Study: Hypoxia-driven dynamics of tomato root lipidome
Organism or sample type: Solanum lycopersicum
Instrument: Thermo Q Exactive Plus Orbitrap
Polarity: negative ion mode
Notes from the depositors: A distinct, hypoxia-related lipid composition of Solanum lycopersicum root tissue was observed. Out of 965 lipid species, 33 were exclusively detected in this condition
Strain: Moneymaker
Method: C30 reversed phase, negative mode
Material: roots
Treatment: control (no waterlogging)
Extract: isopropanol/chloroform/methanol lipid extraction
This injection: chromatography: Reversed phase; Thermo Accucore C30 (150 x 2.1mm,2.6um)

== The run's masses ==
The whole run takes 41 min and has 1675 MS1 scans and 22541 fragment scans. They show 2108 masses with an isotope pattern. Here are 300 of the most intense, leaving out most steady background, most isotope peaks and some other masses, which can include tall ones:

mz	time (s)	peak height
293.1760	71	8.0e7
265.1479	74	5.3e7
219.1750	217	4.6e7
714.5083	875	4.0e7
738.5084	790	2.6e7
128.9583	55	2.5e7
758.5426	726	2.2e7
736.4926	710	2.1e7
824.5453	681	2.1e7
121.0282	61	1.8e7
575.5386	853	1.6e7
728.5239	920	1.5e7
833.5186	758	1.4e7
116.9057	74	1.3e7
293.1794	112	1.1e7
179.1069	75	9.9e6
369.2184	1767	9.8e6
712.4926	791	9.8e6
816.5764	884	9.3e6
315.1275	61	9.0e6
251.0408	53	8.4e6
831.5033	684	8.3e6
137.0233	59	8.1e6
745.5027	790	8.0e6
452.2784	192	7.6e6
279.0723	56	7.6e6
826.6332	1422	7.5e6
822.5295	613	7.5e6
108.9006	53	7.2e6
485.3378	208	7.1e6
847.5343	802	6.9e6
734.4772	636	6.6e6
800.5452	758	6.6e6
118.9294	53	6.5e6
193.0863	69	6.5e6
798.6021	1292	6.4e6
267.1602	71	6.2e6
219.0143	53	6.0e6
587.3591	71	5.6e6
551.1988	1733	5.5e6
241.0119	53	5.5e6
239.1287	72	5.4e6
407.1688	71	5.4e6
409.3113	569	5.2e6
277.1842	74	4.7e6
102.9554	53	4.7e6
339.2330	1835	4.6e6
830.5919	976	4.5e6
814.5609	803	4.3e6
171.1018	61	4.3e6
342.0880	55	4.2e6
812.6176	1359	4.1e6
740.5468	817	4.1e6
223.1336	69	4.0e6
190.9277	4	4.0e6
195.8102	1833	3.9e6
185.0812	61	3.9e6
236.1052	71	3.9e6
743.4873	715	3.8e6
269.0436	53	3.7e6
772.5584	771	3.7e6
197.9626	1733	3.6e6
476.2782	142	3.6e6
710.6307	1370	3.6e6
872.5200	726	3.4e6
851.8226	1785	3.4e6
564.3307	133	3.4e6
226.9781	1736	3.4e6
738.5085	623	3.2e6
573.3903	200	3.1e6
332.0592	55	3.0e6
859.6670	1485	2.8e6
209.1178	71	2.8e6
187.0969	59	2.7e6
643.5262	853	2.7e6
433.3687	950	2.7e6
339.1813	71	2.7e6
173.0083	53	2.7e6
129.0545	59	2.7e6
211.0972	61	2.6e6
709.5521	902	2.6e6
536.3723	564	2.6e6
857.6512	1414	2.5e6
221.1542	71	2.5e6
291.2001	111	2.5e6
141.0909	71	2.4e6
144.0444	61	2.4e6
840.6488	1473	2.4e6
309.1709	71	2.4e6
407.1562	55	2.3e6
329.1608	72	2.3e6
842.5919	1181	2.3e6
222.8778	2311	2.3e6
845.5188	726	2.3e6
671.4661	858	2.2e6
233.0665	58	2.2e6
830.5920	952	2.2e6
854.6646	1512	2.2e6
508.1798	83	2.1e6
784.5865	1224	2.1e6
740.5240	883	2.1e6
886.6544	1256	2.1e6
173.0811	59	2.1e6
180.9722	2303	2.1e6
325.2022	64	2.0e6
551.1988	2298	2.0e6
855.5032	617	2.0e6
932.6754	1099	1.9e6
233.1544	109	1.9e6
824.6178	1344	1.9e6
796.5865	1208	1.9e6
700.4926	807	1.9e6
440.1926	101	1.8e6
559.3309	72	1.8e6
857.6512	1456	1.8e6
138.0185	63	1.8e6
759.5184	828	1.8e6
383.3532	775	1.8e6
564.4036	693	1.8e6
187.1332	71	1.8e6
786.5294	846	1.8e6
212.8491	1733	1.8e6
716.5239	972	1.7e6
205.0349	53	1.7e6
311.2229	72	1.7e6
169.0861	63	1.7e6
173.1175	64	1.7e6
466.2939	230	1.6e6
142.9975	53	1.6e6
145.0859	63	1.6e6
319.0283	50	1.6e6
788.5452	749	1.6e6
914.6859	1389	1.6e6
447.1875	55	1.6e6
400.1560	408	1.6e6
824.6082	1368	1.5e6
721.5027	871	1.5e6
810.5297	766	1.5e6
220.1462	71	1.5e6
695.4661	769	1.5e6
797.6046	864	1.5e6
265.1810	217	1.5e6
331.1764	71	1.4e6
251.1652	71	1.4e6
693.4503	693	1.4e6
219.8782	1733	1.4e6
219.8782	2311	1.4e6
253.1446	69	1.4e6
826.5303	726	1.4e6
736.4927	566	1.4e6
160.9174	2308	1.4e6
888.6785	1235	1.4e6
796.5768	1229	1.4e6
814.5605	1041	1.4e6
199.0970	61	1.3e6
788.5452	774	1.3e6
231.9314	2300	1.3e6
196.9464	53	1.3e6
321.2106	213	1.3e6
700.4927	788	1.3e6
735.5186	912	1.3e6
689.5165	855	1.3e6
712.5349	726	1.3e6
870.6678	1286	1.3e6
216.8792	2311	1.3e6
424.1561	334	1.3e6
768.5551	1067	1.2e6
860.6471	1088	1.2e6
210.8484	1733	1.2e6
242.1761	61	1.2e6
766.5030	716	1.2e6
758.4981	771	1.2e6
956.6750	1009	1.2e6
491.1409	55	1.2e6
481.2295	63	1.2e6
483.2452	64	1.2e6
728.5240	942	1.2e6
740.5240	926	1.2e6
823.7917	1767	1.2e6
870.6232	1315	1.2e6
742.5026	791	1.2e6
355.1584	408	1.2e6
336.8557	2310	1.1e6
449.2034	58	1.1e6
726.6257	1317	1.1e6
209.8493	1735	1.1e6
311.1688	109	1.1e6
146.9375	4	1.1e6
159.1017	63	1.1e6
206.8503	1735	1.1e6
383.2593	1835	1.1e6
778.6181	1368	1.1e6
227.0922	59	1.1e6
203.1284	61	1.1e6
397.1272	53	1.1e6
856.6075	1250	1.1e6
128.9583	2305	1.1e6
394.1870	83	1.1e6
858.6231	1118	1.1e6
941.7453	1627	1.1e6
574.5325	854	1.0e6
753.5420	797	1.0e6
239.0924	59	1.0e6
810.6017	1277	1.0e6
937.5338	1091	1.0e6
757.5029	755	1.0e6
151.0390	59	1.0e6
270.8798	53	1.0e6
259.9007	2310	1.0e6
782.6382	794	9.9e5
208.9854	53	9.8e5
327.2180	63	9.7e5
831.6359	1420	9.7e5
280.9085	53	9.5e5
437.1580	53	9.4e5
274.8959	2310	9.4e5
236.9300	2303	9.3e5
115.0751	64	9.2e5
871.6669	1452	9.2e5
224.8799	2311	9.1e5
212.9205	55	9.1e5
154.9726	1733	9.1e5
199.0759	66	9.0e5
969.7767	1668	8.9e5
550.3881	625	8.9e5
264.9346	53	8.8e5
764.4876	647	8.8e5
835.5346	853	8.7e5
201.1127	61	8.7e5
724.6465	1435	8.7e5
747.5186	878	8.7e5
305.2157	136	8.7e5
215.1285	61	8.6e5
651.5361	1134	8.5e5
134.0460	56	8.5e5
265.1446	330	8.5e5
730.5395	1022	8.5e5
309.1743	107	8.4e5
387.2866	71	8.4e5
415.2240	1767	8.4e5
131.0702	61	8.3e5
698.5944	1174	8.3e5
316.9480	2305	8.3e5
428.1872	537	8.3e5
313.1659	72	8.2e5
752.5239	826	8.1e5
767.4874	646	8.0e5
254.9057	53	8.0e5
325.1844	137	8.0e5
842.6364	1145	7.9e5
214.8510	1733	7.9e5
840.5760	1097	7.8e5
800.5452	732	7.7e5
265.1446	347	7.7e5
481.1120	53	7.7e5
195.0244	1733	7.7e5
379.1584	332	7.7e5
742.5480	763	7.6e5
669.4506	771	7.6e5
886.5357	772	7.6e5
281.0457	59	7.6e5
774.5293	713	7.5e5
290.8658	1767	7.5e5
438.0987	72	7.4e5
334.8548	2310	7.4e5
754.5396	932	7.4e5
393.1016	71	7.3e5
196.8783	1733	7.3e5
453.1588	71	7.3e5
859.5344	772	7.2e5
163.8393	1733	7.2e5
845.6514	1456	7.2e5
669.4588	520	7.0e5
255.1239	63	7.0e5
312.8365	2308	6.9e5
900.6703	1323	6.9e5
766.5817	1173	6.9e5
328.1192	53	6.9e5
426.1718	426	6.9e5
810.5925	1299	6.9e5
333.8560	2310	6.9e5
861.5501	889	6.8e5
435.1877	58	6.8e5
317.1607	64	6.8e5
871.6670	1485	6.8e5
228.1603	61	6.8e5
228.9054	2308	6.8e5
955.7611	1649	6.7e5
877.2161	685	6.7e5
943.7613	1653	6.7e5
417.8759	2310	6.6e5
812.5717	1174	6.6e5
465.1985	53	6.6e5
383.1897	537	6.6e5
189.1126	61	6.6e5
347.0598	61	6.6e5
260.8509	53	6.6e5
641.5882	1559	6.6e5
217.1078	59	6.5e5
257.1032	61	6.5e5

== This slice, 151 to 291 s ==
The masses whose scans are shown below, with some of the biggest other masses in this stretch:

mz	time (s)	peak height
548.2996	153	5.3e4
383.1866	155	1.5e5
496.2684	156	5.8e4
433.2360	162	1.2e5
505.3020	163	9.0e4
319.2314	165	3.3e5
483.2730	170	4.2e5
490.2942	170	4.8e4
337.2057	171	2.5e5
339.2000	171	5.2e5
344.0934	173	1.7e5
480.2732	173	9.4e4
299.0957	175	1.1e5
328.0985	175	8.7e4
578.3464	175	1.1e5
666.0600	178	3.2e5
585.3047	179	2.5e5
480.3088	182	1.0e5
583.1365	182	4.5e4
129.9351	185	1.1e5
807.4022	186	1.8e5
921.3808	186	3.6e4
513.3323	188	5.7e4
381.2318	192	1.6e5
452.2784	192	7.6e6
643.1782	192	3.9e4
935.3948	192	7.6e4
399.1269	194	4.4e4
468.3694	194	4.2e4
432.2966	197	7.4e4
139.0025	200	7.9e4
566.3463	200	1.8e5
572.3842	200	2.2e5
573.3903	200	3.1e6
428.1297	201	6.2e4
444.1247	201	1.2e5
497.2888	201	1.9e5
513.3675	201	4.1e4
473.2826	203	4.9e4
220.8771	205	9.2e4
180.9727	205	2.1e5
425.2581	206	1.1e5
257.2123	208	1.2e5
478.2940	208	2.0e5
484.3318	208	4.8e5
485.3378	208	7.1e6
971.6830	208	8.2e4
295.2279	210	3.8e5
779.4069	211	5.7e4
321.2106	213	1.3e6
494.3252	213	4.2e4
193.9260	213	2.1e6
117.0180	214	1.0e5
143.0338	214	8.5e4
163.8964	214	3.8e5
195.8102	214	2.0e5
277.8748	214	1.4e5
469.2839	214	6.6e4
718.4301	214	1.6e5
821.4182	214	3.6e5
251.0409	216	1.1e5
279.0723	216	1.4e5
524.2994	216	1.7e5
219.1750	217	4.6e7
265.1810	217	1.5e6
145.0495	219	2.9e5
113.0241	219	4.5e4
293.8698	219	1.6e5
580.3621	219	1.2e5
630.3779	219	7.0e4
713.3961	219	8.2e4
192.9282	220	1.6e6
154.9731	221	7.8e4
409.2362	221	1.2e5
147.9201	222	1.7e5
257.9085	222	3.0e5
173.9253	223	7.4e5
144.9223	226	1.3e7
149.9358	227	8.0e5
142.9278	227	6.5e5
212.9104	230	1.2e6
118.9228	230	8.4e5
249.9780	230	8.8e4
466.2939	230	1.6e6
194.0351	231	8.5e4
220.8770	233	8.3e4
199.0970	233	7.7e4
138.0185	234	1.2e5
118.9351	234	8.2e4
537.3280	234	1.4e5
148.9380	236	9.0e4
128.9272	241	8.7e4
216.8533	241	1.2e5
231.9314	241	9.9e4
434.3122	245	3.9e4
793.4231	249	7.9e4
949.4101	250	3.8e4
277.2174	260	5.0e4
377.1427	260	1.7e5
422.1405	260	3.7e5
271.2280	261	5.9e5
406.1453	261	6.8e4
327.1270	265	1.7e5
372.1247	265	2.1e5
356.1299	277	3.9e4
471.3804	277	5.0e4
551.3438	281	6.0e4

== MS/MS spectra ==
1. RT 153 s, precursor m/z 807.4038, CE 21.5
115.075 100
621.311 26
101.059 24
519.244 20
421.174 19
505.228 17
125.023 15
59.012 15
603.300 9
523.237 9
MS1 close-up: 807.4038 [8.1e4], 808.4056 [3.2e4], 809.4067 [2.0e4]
C38H63O18-; most likely C37H62O16 as [M+HCOO]-. No structure assigned.

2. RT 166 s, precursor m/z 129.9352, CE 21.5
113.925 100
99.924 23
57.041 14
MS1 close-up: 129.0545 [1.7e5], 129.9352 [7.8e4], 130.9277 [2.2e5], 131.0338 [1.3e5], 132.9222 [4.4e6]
Likely inorganic or metal-containing ion. This scan alone may not settle the call. (p = 0.78)

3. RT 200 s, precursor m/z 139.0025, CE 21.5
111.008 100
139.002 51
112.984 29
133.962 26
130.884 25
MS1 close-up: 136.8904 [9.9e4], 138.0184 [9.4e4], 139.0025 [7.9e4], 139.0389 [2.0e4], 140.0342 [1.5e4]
Likely inorganic or metal-containing ion. (p = 0.65)

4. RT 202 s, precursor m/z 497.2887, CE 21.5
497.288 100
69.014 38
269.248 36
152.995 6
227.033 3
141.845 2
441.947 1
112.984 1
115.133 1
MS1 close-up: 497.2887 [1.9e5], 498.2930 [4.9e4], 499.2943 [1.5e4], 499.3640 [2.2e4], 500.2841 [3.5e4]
Fragments are those of a lysophosphatidylglycerol. Mass fits LPG 17:0, C23H47O9P, as [M-H]-. The spectrum gives chain length, not branching or attachment site.
Peaks:
- 497.288 precursor
- 269.248 C17H33O2-
- 227.033 C6H12O7P-

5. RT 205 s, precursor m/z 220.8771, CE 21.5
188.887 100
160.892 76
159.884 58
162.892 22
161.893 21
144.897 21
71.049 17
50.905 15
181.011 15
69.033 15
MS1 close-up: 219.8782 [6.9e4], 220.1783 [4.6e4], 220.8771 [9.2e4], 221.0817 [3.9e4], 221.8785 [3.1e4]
Likely inorganic or metal-containing ion. (p = 0.80) The spectrum may be mixed.

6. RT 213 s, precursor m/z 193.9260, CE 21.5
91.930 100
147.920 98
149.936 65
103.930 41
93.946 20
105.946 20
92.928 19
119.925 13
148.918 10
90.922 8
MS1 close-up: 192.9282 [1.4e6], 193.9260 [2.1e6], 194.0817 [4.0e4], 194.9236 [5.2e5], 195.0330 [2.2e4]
Likely inorganic or metal-containing ion. (p = 0.80)

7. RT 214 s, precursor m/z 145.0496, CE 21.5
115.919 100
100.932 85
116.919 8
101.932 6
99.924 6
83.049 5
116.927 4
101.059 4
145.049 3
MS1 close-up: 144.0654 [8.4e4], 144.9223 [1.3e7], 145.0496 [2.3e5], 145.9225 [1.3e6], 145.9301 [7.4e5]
Likely inorganic or metal-containing ion. (p = 0.80) The spectrum may be mixed.

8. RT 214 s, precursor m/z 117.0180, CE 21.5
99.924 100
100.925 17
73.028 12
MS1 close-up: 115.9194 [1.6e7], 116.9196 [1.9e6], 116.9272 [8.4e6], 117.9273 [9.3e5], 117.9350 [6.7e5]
Likely inorganic or metal-containing ion. (p = 0.80) The spectrum may be mixed.

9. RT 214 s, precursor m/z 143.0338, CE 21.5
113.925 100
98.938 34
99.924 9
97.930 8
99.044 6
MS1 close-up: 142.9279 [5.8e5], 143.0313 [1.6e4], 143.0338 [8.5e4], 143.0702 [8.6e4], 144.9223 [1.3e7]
Likely inorganic or metal-containing ion. (p = 0.80) The spectrum may be mixed.

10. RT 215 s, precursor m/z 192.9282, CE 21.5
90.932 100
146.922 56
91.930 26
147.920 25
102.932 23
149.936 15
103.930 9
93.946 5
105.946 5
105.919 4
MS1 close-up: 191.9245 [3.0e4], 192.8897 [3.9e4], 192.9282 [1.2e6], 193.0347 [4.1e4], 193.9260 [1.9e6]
Likely inorganic or metal-containing ion. (p = 0.80)

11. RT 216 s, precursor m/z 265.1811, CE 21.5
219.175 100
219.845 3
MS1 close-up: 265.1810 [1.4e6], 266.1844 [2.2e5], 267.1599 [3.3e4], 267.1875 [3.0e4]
Composition C16H25O3-; not identified further. (p = 0.99).
Peaks:
- 219.175 C15H23O- (CH2O2 lost)

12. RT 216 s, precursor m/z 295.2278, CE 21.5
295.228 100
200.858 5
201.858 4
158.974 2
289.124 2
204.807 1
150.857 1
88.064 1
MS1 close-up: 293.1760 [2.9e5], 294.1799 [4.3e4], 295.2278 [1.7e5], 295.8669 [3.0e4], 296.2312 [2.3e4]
Composition C18H31O3-; not identified further. This scan alone may not settle the call.

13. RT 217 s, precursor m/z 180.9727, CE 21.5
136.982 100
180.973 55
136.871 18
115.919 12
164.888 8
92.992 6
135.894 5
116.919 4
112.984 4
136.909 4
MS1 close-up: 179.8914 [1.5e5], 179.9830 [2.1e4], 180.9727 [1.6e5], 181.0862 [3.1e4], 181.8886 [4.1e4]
Likely inorganic or metal-containing ion. (p = 0.80)

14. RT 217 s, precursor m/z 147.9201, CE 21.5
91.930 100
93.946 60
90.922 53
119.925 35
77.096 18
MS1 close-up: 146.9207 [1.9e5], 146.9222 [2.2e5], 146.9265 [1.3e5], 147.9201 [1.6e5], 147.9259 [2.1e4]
Likely inorganic or metal-containing ion. (p = 0.80)

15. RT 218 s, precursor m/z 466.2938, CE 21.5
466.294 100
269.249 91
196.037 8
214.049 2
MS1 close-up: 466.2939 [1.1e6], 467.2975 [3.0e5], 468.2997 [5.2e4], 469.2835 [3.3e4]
A weak lead: LPE 17:0, C22H46NO7P, [M-H]-. (p = 0.63).
Peaks:
- 466.294 precursor
- 269.249 C17H33O2-
- 196.037 C5H11NO5P-

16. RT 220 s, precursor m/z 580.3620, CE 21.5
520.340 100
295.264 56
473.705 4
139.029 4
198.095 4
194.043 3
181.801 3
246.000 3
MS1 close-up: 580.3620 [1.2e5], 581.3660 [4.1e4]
[M+HCOO]- of LPC 19:1, C27H54NO7P (rule-based lipid annotation). Double-bond position and branching are not determined.
Peaks:
- 520.340 C26H51NO7P- (C2H4O2 lost)
- 295.264 C19H35O2-

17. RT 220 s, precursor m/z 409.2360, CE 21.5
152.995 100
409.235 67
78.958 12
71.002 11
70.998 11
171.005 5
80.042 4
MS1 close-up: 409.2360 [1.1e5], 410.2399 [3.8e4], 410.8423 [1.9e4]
Composition C19H38O7P-; not identified further. This scan alone may not settle the call.

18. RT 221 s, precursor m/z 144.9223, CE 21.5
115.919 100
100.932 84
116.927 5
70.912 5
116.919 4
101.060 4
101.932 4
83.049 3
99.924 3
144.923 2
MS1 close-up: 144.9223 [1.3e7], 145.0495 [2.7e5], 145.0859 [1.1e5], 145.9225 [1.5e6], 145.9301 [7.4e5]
Likely inorganic or metal-containing ion. (p = 0.80)

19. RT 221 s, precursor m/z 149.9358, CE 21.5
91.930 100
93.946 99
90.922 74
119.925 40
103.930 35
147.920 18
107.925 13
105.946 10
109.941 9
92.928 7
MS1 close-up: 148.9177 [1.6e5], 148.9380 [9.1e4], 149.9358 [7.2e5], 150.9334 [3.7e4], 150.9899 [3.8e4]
Likely inorganic or metal-containing ion. (p = 0.80)

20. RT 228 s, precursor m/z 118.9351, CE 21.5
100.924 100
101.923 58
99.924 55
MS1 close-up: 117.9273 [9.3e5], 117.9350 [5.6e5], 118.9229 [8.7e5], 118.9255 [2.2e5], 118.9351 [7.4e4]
Likely inorganic or metal-containing ion. This scan alone may not settle the call. (p = 0.78) The spectrum may be mixed.

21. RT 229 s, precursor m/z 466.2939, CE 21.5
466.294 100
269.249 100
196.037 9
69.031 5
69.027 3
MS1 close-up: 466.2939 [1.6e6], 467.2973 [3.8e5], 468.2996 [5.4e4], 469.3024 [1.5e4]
LPE 17:0, C22H46NO7P, [M-H]-; lysophosphatidylethanolamine by its class-specific fragments. The spectrum gives chain length, not branching or attachment site.
Peaks:
- 466.294 precursor
- 269.249 C17H33O2-
- 196.037 C5H11NO5P-

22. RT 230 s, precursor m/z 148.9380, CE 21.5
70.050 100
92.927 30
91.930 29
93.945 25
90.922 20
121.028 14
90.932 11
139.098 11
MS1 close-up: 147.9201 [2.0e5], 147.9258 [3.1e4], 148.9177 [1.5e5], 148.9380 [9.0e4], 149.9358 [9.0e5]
Likely inorganic or metal-containing ion. (p = 0.80) The spectrum may be mixed.

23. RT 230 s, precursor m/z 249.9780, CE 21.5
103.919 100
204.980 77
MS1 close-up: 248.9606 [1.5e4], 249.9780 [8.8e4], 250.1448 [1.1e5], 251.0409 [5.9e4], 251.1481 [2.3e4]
Likely inorganic or metal-containing ion. This scan alone may not settle the call. (p = 0.78) The spectrum may be mixed.

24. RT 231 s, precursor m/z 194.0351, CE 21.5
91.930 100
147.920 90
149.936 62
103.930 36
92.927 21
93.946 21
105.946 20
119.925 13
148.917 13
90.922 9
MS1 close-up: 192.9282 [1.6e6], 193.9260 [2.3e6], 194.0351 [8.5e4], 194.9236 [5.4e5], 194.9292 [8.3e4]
Likely inorganic or metal-containing ion. (p = 0.80) The spectrum may be mixed.

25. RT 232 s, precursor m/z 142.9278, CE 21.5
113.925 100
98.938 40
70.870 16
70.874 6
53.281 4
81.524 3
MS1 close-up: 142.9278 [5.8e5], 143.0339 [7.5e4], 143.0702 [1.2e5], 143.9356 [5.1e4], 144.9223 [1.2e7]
Likely inorganic or metal-containing ion. This scan alone may not settle the call. (p = 0.78)

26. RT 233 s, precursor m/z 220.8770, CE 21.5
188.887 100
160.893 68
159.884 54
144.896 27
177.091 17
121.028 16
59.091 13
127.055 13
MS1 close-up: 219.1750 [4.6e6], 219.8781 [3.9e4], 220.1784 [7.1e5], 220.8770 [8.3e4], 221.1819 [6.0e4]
Likely inorganic or metal-containing ion. (p = 0.80) The spectrum may be mixed.

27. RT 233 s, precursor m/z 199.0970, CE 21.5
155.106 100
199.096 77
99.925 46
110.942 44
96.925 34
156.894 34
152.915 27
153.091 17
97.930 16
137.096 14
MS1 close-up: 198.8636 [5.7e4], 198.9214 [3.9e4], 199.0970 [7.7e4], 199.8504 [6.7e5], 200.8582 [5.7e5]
Mass differences fit CO2 to 155.106. No formula scored well. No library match. The spectrum may be mixed.

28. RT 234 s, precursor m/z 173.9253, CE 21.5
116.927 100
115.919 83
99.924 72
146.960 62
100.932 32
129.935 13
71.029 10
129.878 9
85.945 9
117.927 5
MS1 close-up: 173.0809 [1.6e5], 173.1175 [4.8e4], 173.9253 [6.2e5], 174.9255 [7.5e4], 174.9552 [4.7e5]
Likely inorganic or metal-containing ion. (p = 0.80)

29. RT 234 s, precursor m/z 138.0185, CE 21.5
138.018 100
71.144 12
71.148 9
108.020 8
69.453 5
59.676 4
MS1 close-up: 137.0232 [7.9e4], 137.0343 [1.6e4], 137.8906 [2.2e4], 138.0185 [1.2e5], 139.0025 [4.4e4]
Likely inorganic or metal-containing ion. This scan alone may not settle the call. (p = 0.78)

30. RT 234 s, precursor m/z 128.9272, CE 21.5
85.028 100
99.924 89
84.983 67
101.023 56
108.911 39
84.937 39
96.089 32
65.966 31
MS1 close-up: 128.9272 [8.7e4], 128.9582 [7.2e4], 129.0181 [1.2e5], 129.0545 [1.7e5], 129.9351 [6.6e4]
Likely inorganic or metal-containing ion. This scan alone may not settle the call. (p = 0.78) The spectrum may be mixed.

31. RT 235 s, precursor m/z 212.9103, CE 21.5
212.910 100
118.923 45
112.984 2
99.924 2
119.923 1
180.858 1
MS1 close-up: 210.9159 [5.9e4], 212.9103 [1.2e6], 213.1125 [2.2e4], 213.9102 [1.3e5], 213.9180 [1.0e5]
Likely inorganic or metal-containing ion. (p = 0.80)

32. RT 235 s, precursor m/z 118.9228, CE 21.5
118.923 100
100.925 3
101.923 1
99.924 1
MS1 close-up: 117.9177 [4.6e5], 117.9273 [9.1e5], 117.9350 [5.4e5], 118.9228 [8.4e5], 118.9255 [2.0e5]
Likely inorganic or metal-containing ion. (p = 0.80)

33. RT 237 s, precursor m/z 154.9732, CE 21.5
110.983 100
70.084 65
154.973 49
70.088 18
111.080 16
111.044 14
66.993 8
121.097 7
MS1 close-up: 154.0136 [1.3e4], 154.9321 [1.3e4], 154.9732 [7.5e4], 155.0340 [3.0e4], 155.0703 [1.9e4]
Likely inorganic or metal-containing ion. This scan alone may not settle the call. (p = 0.78)

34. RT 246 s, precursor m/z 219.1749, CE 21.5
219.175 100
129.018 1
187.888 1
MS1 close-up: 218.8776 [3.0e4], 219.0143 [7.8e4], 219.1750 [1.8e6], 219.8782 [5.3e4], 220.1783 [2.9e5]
Likely inorganic or metal-containing ion. This scan alone may not settle the call. (p = 0.78)

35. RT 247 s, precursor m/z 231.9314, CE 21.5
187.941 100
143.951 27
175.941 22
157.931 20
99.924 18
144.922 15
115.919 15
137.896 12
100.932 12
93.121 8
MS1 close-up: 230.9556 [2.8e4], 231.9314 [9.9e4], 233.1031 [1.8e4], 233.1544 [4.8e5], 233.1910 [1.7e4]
Likely inorganic or metal-containing ion. (p = 0.80)

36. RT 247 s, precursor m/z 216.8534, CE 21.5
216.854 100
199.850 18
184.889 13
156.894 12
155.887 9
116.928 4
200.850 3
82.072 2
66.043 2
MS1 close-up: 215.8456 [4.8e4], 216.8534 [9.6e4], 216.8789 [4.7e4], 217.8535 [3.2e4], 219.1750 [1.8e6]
Likely inorganic or metal-containing ion. (p = 0.80)

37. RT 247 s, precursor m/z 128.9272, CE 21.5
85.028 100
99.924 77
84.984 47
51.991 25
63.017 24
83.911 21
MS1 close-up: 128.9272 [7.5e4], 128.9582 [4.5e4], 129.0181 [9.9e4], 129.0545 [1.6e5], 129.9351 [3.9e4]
Likely inorganic or metal-containing ion. This scan alone may not settle the call. (p = 0.78) The spectrum may be mixed.

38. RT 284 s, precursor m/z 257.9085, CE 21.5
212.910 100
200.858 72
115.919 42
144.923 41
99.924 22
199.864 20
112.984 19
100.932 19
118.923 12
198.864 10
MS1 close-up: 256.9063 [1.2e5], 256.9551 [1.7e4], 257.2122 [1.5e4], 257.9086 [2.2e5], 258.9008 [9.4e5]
Likely inorganic or metal-containing ion. (p = 0.80)

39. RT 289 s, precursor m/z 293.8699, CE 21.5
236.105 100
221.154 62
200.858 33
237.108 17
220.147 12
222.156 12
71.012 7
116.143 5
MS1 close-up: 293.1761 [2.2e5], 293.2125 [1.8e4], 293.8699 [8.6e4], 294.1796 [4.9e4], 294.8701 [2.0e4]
Likely inorganic or metal-containing ion. This scan alone may not settle the call. (p = 0.78) The spectrum may be mixed.

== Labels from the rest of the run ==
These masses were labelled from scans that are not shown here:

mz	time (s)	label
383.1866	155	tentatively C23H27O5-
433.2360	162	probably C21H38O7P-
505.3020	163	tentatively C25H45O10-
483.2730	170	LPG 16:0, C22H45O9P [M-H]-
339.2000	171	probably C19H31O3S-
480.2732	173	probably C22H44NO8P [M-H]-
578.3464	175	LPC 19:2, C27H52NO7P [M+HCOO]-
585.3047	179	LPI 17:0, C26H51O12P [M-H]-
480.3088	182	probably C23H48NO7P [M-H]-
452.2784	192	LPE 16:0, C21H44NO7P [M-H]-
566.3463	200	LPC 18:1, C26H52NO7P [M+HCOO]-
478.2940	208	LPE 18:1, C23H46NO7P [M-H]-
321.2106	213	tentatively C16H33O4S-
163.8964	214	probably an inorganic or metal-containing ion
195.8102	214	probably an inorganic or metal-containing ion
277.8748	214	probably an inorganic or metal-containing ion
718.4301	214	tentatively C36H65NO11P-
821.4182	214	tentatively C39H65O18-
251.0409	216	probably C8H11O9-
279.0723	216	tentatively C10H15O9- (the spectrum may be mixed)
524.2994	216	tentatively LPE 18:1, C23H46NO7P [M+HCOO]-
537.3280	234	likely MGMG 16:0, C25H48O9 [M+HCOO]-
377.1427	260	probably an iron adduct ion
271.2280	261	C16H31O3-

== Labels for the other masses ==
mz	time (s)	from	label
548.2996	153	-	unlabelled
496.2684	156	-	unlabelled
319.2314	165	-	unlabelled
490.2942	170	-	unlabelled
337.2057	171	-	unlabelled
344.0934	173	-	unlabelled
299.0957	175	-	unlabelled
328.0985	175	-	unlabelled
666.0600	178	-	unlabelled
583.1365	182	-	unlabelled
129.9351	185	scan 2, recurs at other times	probably an inorganic or metal-containing ion (perhaps background, or a peak's tail)
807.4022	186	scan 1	probably C37H62O16 [M+HCOO]-
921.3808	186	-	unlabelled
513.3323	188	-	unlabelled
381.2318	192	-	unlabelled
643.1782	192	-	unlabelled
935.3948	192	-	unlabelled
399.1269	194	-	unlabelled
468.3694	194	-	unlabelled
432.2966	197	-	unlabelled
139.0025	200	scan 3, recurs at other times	probably an inorganic or metal-containing ion (perhaps background, or a peak's tail)
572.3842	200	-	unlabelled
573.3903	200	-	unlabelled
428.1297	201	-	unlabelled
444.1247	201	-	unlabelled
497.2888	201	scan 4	LPG 17:0, C23H47O9P [M-H]-
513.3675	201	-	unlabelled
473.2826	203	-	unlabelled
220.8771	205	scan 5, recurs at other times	probably an inorganic or metal-containing ion (perhaps background, or a peak's tail)
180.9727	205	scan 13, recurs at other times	probably an inorganic or metal-containing ion (perhaps background, or a peak's tail)
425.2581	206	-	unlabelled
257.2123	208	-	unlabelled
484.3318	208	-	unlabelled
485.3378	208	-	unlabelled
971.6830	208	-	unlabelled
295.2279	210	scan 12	probably C18H31O3-
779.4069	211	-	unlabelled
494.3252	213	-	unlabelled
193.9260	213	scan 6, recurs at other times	probably an inorganic or metal-containing ion (perhaps background, or a peak's tail)
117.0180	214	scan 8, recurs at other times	probably an inorganic or metal-containing ion (perhaps background, or a peak's tail)
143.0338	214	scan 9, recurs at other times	probably an inorganic or metal-containing ion (perhaps background, or a peak's tail)
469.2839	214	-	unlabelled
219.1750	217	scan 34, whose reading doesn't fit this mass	unlabelled
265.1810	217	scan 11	C16H25O3-
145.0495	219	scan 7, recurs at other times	probably an inorganic or metal-containing ion (perhaps background, or a peak's tail)
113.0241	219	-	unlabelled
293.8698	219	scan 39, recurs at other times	probably an inorganic or metal-containing ion (perhaps background, or a peak's tail)
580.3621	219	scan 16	LPC 19:1, C27H54NO7P [M+HCOO]-
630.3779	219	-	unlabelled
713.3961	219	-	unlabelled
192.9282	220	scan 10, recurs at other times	probably an inorganic or metal-containing ion (perhaps background, or a peak's tail)
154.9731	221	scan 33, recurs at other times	probably an inorganic or metal-containing ion (perhaps background, or a peak's tail)
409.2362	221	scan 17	probably C19H38O7P-
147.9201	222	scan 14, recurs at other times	probably an inorganic or metal-containing ion (perhaps background, or a peak's tail)
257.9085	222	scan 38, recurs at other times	probably an inorganic or metal-containing ion (perhaps background, or a peak's tail)
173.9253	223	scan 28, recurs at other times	probably an inorganic or metal-containing ion (perhaps background, or a peak's tail)
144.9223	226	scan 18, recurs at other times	probably an inorganic or metal-containing ion (perhaps background, or a peak's tail)
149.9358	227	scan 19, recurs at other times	probably an inorganic or metal-containing ion (perhaps background, or a peak's tail)
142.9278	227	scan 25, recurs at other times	probably an inorganic or metal-containing ion (perhaps background, or a peak's tail)
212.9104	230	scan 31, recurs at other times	probably an inorganic or metal-containing ion (perhaps background, or a peak's tail)
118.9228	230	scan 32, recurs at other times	probably an inorganic or metal-containing ion (perhaps background, or a peak's tail)
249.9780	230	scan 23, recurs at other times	probably an inorganic or metal-containing ion (perhaps background, or a peak's tail)
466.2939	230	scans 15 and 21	LPE 17:0, C22H46NO7P [M-H]-
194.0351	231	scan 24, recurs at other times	probably an inorganic or metal-containing ion (perhaps background, or a peak's tail)
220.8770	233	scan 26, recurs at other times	probably an inorganic or metal-containing ion (perhaps background, or a peak's tail)
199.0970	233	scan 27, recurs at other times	unlabelled (perhaps background, or a peak's tail)
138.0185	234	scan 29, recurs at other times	probably an inorganic or metal-containing ion (perhaps background, or a peak's tail)
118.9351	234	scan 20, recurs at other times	probably an inorganic or metal-containing ion (perhaps background, or a peak's tail)
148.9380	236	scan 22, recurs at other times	probably an inorganic or metal-containing ion (perhaps background, or a peak's tail)
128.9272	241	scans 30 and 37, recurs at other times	probably an inorganic or metal-containing ion (perhaps background, or a peak's tail)
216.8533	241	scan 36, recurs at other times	probably an inorganic or metal-containing ion (perhaps background, or a peak's tail)
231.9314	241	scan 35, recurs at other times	probably an inorganic or metal-containing ion (perhaps background, or a peak's tail)
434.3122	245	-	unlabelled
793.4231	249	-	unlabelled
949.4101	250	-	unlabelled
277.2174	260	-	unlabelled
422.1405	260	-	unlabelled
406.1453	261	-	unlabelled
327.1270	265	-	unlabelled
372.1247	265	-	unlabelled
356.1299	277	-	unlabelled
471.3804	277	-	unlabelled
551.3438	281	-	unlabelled